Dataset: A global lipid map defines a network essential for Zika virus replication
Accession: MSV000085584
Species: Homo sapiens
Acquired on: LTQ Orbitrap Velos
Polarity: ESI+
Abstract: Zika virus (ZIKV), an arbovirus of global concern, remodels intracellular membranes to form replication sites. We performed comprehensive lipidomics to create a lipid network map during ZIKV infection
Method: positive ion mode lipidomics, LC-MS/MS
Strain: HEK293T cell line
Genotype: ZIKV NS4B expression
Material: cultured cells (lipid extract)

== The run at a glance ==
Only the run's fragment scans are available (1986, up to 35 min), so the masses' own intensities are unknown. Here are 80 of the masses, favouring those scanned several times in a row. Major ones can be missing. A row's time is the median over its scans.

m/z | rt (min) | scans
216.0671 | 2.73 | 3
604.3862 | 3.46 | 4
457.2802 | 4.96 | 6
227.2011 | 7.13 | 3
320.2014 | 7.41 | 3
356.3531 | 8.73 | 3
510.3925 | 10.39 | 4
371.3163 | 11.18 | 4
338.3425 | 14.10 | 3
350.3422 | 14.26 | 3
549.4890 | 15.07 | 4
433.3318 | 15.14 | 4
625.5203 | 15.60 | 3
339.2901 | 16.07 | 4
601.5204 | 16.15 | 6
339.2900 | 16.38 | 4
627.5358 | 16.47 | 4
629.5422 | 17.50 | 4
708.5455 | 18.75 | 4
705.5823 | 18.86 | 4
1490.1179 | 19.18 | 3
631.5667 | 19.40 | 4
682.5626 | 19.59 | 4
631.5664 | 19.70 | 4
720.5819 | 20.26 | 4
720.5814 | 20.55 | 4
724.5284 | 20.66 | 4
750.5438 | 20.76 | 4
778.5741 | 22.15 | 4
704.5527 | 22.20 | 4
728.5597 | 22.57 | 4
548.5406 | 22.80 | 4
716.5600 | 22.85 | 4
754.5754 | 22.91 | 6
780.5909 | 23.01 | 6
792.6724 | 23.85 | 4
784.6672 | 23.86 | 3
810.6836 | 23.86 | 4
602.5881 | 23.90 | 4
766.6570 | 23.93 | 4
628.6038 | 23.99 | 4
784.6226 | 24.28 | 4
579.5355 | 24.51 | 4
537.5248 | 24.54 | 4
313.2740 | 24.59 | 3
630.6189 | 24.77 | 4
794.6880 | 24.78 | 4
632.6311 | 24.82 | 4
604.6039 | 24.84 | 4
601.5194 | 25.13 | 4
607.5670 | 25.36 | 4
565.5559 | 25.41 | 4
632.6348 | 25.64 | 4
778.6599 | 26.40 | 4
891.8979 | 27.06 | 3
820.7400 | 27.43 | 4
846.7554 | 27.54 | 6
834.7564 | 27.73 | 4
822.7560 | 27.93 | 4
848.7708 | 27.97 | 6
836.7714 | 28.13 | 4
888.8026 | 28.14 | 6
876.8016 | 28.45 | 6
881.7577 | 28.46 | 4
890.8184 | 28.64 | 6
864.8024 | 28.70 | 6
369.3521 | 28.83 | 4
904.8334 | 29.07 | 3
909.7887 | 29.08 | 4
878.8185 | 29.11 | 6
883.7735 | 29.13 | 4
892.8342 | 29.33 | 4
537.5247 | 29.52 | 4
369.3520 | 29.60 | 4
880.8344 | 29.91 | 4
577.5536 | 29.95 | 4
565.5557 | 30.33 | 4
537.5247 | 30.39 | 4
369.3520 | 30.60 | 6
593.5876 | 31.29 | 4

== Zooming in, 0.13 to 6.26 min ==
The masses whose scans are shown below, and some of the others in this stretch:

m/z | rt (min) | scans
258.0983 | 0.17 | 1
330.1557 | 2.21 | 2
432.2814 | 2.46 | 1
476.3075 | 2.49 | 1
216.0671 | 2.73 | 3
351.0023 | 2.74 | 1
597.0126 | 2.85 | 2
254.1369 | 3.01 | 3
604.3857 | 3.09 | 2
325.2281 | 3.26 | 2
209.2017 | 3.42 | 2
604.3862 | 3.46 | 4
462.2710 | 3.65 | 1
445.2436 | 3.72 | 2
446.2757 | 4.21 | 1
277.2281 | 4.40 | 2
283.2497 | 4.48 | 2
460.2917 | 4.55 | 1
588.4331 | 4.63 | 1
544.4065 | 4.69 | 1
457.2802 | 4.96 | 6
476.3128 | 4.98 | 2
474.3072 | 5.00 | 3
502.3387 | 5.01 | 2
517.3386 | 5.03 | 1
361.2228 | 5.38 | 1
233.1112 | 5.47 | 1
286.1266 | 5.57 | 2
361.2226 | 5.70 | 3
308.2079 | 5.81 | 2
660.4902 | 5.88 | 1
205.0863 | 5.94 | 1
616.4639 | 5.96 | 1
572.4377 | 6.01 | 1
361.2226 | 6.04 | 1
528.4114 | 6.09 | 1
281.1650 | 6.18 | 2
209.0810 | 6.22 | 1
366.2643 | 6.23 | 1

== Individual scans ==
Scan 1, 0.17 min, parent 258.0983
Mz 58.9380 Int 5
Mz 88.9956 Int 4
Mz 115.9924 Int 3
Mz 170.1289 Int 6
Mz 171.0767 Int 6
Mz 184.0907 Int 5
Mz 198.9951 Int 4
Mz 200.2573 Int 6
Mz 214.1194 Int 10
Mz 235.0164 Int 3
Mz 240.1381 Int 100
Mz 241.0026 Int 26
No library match. Formula: undetermined. Low-mass fragments fit 170.1289 C8H16N3O+.

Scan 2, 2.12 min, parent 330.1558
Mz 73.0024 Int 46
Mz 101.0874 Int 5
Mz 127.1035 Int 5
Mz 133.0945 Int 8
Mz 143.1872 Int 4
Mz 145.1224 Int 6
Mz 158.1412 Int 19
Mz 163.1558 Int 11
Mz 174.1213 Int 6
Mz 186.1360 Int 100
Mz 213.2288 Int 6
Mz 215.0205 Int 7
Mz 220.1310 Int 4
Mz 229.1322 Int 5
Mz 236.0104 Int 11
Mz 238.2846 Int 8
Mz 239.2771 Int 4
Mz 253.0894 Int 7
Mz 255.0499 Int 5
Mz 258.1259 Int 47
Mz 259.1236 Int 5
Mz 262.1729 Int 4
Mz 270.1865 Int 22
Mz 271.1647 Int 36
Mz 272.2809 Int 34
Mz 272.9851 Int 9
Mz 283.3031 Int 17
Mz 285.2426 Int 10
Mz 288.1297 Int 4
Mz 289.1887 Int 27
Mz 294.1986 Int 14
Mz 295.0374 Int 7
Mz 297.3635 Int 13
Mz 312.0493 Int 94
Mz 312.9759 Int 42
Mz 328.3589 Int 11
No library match. Formula: undetermined. Low-mass fragments fit 163.1558 C6H19N4O+, 145.1224 C8H17O2+.

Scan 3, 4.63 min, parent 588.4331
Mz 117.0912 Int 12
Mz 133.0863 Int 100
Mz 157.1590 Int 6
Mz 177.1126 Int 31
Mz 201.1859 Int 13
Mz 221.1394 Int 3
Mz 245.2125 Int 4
Tentatively CCCCCCCCOCCOCCOCCOCCOCCOCCOCCOCCOCCOCCO (C28H58O11, [M+NH4]+). Confidence 0.60. Class: Organooxygen compounds.
Possible structures for C28H58O11 [M+NH4]+ (probability):
0.60 CCCCCCCCOCCOCCOCCOCCOCCOCCOCCOCCOCCOCCO
0.05 CCCCC(CC)COCCOCCOCCOCCOCCOCCOCCOCCOCCOCCO
0.35 none of these

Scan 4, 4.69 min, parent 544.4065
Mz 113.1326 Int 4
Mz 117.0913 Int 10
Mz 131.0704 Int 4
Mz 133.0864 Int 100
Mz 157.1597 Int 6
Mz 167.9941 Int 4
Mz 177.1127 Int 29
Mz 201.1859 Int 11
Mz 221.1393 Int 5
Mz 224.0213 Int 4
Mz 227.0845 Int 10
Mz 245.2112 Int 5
Tentatively CCCCCCCCOCCOCCOCCOCCOCCOCCOCCOCCOCCO (C26H54O10, [M+NH4]+). Confidence 0.54. Class: Organooxygen compounds.
Possible structures for C26H54O10 [M+NH4]+ (probability):
0.54 CCCCCCCCOCCOCCOCCOCCOCCOCCOCCOCCOCCO
0.06 CCCCC(CC)COCCOCCOCCOCCOCCOCCOCCOCCOCCO
0.40 none of these

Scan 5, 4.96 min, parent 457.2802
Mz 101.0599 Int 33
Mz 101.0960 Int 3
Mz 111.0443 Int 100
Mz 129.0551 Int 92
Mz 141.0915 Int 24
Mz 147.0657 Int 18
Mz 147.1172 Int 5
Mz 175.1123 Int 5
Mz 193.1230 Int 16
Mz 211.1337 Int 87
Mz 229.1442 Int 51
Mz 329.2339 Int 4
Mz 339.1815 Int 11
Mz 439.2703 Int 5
Ion formula probably C24H41O8+. Confidence 0.82.

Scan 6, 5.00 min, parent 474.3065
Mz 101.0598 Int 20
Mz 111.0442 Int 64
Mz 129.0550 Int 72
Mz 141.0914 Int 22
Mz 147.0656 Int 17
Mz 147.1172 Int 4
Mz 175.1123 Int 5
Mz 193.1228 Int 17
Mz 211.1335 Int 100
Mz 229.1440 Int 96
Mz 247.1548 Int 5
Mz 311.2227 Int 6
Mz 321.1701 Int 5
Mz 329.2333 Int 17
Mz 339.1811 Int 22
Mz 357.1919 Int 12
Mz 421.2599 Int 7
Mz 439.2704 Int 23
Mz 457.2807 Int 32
Composition C24H44NO8+; not identified further. Confidence 0.97.

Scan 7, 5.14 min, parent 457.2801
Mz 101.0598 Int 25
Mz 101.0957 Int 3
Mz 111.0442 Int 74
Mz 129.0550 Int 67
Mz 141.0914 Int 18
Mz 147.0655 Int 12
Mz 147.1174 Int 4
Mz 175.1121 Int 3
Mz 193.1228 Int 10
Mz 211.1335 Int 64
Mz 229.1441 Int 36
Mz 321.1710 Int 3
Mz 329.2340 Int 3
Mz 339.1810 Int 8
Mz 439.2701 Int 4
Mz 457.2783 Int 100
Ion formula probably C24H41O8+. Confidence 0.82.

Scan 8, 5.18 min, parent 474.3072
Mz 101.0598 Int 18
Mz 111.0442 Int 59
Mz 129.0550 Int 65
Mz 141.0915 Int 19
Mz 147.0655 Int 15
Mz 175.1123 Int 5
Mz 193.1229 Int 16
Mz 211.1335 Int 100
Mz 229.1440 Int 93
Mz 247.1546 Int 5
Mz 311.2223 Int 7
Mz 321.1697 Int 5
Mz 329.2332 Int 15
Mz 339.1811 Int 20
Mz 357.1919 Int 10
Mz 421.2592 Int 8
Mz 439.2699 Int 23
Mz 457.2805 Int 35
Composition C24H44NO8+; not identified further. Confidence 0.97.

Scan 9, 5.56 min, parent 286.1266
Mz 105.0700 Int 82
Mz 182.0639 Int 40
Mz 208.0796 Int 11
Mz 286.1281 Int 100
C17H20NOS+; most likely C17H19NOS as [M+H]+. No structure assigned. Confidence 0.94.

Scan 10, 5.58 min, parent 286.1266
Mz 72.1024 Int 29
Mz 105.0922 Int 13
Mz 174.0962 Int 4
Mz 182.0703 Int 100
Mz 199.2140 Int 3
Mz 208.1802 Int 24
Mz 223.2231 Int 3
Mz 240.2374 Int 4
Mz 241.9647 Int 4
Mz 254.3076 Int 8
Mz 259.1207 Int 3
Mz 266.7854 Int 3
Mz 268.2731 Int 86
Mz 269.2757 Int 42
Composition C17H20NOS+; not identified further. This scan alone may not settle the call. Much of the strong signal is not assigned to this ion.

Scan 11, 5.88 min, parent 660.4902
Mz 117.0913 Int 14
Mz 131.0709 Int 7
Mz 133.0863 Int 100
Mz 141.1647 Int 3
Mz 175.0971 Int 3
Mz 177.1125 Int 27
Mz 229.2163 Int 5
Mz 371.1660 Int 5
[M+NH4]+ of C32H66O12; a weak lead is CCCCCCCCCCOCCOCCOCCOCCOCCOCCOCCOCCOCCOCCOCCO or something close to it. Confidence 0.66.

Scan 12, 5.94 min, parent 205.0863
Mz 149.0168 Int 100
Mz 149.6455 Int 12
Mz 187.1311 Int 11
Ion formula probably C12H13O3+. Much of the strong signal is not assigned to this ion.

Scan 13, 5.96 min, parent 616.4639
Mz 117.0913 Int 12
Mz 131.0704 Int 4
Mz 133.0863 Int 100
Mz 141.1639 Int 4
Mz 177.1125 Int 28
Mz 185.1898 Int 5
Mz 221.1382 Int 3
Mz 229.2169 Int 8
[M+NH4]+ of C30H62O11; a weak lead is CCCCCCCCCCOCCOCCOCCOCCOCCOCCOCCOCCOCCOCCO or something close to it. Confidence 0.59. Class: Organooxygen compounds.

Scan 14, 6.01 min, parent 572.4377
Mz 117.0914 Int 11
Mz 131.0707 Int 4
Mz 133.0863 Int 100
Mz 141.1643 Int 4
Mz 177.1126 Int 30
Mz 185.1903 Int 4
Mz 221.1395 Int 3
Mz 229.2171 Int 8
[M+NH4]+ of C28H58O10; a weak lead is CCCCCCCCCCOCCOCCOCCOCCOCCOCCOCCOCCOCCO or something close to it. Confidence 0.50.

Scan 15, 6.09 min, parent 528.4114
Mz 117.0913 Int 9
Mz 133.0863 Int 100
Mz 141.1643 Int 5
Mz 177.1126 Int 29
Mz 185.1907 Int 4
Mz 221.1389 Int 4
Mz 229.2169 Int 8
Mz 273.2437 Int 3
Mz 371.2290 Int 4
[M+NH4]+ of C26H54O9; a weak lead is CCCCCCCCCCOCCOCCOCCOCCOCCOCCOCCOCCO or something close to it. Confidence 0.53.

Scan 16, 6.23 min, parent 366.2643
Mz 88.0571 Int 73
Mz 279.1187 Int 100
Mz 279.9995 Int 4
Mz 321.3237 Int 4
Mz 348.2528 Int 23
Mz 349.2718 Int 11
Ion formula probably C21H36NO4+. Much of the strong signal is not assigned to this ion.

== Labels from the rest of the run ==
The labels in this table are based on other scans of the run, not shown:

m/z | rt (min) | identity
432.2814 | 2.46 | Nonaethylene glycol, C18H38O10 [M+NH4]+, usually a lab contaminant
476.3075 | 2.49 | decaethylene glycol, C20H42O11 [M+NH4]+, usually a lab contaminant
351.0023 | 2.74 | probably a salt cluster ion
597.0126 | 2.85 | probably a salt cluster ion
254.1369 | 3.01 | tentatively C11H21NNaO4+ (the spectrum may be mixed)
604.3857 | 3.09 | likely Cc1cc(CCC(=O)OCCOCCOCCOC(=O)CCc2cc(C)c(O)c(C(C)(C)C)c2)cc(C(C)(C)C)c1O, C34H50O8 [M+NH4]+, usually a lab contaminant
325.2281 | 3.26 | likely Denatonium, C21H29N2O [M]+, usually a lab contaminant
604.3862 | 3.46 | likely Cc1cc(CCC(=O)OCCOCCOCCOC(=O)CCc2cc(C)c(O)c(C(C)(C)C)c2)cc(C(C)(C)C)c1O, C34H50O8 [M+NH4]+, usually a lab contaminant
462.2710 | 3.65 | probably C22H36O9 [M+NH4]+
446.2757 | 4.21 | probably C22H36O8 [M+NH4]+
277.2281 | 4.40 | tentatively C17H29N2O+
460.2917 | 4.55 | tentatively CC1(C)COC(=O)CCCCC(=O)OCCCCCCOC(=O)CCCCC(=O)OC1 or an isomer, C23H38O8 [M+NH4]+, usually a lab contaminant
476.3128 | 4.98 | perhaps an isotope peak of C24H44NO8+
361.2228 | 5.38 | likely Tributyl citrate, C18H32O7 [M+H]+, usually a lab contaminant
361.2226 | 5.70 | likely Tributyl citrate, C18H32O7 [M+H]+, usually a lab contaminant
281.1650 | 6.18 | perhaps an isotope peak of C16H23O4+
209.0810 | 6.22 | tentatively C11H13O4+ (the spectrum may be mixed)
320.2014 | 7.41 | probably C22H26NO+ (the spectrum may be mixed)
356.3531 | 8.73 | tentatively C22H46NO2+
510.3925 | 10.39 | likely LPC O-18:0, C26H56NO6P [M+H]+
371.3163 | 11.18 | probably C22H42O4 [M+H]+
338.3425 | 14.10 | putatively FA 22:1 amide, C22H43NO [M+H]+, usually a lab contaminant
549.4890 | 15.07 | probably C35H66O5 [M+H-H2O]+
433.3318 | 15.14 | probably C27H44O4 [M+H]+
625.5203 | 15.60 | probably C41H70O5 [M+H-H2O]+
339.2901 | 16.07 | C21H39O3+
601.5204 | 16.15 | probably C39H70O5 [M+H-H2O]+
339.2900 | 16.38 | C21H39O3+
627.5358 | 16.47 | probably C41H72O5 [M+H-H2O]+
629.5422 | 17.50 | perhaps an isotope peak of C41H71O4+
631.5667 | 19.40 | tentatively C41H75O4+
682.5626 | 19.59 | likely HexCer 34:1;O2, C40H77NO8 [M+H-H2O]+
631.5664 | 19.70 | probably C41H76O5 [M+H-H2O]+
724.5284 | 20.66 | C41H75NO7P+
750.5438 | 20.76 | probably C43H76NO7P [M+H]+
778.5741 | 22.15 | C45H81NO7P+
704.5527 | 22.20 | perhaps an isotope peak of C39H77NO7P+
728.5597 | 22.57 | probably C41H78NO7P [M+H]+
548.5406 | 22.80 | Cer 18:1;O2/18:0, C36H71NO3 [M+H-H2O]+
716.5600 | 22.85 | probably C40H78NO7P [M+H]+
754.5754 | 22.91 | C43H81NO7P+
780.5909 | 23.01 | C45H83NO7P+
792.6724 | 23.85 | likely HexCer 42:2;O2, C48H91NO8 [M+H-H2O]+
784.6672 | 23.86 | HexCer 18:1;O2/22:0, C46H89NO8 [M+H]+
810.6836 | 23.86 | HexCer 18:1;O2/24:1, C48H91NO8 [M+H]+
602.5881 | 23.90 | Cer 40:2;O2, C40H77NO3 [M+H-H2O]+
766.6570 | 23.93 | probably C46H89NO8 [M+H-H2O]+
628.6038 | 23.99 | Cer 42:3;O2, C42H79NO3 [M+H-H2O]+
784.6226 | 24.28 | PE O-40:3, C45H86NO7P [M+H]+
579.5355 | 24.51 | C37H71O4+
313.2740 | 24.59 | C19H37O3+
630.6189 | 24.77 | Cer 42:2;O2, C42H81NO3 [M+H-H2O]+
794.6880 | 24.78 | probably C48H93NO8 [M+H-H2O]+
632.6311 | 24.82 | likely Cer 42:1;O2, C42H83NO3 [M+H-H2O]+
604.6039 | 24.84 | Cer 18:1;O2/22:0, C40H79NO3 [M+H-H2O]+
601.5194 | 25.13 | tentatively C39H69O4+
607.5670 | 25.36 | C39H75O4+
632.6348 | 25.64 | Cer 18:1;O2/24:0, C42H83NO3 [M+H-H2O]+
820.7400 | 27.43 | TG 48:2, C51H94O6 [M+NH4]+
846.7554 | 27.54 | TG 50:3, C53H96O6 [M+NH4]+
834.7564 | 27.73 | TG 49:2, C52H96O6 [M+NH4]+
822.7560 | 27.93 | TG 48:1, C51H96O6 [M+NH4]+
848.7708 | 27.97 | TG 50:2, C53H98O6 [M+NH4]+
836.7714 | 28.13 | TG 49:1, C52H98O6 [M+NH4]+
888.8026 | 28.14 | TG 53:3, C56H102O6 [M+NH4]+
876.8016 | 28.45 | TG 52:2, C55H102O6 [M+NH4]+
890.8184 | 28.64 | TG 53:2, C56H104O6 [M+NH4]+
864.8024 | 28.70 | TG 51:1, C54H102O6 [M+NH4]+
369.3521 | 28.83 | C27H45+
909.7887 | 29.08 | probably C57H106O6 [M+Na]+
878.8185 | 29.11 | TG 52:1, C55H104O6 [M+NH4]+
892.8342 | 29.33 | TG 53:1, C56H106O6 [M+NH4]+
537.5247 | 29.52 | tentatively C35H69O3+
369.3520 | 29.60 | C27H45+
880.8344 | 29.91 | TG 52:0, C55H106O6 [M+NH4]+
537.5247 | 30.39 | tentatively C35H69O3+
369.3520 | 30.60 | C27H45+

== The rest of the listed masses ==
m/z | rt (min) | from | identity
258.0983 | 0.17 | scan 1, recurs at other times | unlabelled (perhaps background, or a peak's tail)
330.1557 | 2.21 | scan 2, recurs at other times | unlabelled (perhaps background, or a peak's tail)
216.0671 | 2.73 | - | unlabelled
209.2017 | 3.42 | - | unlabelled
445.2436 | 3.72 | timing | probably [M+H]+ of the molecule that gives 462.2710 (C22H36O9)
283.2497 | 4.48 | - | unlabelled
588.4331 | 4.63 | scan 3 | tentatively CCCCCCCCOCCOCCOCCOCCOCCOCCOCCOCCOCCOCCO, C28H58O11 [M+NH4]+, usually a lab contaminant
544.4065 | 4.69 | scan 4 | tentatively CCCCCCCCOCCOCCOCCOCCOCCOCCOCCOCCOCCO, C26H54O10 [M+NH4]+, usually a lab contaminant
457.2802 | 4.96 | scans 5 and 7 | tentatively C24H41O8+
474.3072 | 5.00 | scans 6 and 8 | C24H44NO8+
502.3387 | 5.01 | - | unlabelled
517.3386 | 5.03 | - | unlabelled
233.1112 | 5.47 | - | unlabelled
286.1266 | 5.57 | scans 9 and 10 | probably C17H19NOS [M+H]+
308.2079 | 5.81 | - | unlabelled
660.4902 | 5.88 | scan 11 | tentatively CCCCCCCCCCOCCOCCOCCOCCOCCOCCOCCOCCOCCOCCOCCO or an isomer, C32H66O12 [M+NH4]+, usually a lab contaminant
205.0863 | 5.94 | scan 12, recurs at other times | tentatively C12H13O3+ (the spectrum may be mixed) (perhaps background, or a peak's tail)
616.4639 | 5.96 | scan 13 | tentatively CCCCCCCCCCOCCOCCOCCOCCOCCOCCOCCOCCOCCOCCO or an isomer, C30H62O11 [M+NH4]+, usually a lab contaminant
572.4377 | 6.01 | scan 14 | tentatively CCCCCCCCCCOCCOCCOCCOCCOCCOCCOCCOCCOCCO or an isomer, C28H58O10 [M+NH4]+, usually a lab contaminant
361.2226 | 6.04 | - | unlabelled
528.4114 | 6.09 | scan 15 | tentatively CCCCCCCCCCOCCOCCOCCOCCOCCOCCOCCOCCO or an isomer, C26H54O9 [M+NH4]+, usually a lab contaminant
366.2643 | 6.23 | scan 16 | tentatively C21H36NO4+ (the spectrum may be mixed)
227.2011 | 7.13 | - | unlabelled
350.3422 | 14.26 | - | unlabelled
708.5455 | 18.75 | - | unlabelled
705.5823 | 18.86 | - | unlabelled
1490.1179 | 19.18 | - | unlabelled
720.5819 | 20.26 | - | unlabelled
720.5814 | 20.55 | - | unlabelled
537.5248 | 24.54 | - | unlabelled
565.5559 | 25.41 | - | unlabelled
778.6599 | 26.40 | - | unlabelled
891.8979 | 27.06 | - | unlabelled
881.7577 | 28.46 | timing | probably [M+Na]+ of the molecule that gives 876.8016 (TG 52:2)
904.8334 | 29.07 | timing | probably [M+NH4]+ of the molecule that gives 909.7887 (C57H106O6)
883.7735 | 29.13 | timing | probably [M+Na]+ of the molecule that gives 878.8185 (TG 52:1)
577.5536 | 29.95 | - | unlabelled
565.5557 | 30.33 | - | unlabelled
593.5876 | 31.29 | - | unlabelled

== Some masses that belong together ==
- At 3.65 min, 2 masses probably come from one molecule, C22H36O9: 462.2710 [M+NH4]+ and 445.2436 [M+H]+.
- At 28.45 min, 2 masses probably come from one molecule, TG 52:2 (C55H102O6): 876.8016 [M+NH4]+ and 881.7577 [M+Na]+.
- At 29.08 min, 2 masses probably come from one molecule, C57H106O6: 909.7887 [M+Na]+ and 904.8334 [M+NH4]+.
- At 29.11 min, 2 masses probably come from one molecule, TG 52:1 (C55H104O6): 878.8185 [M+NH4]+ and 883.7735 [M+Na]+.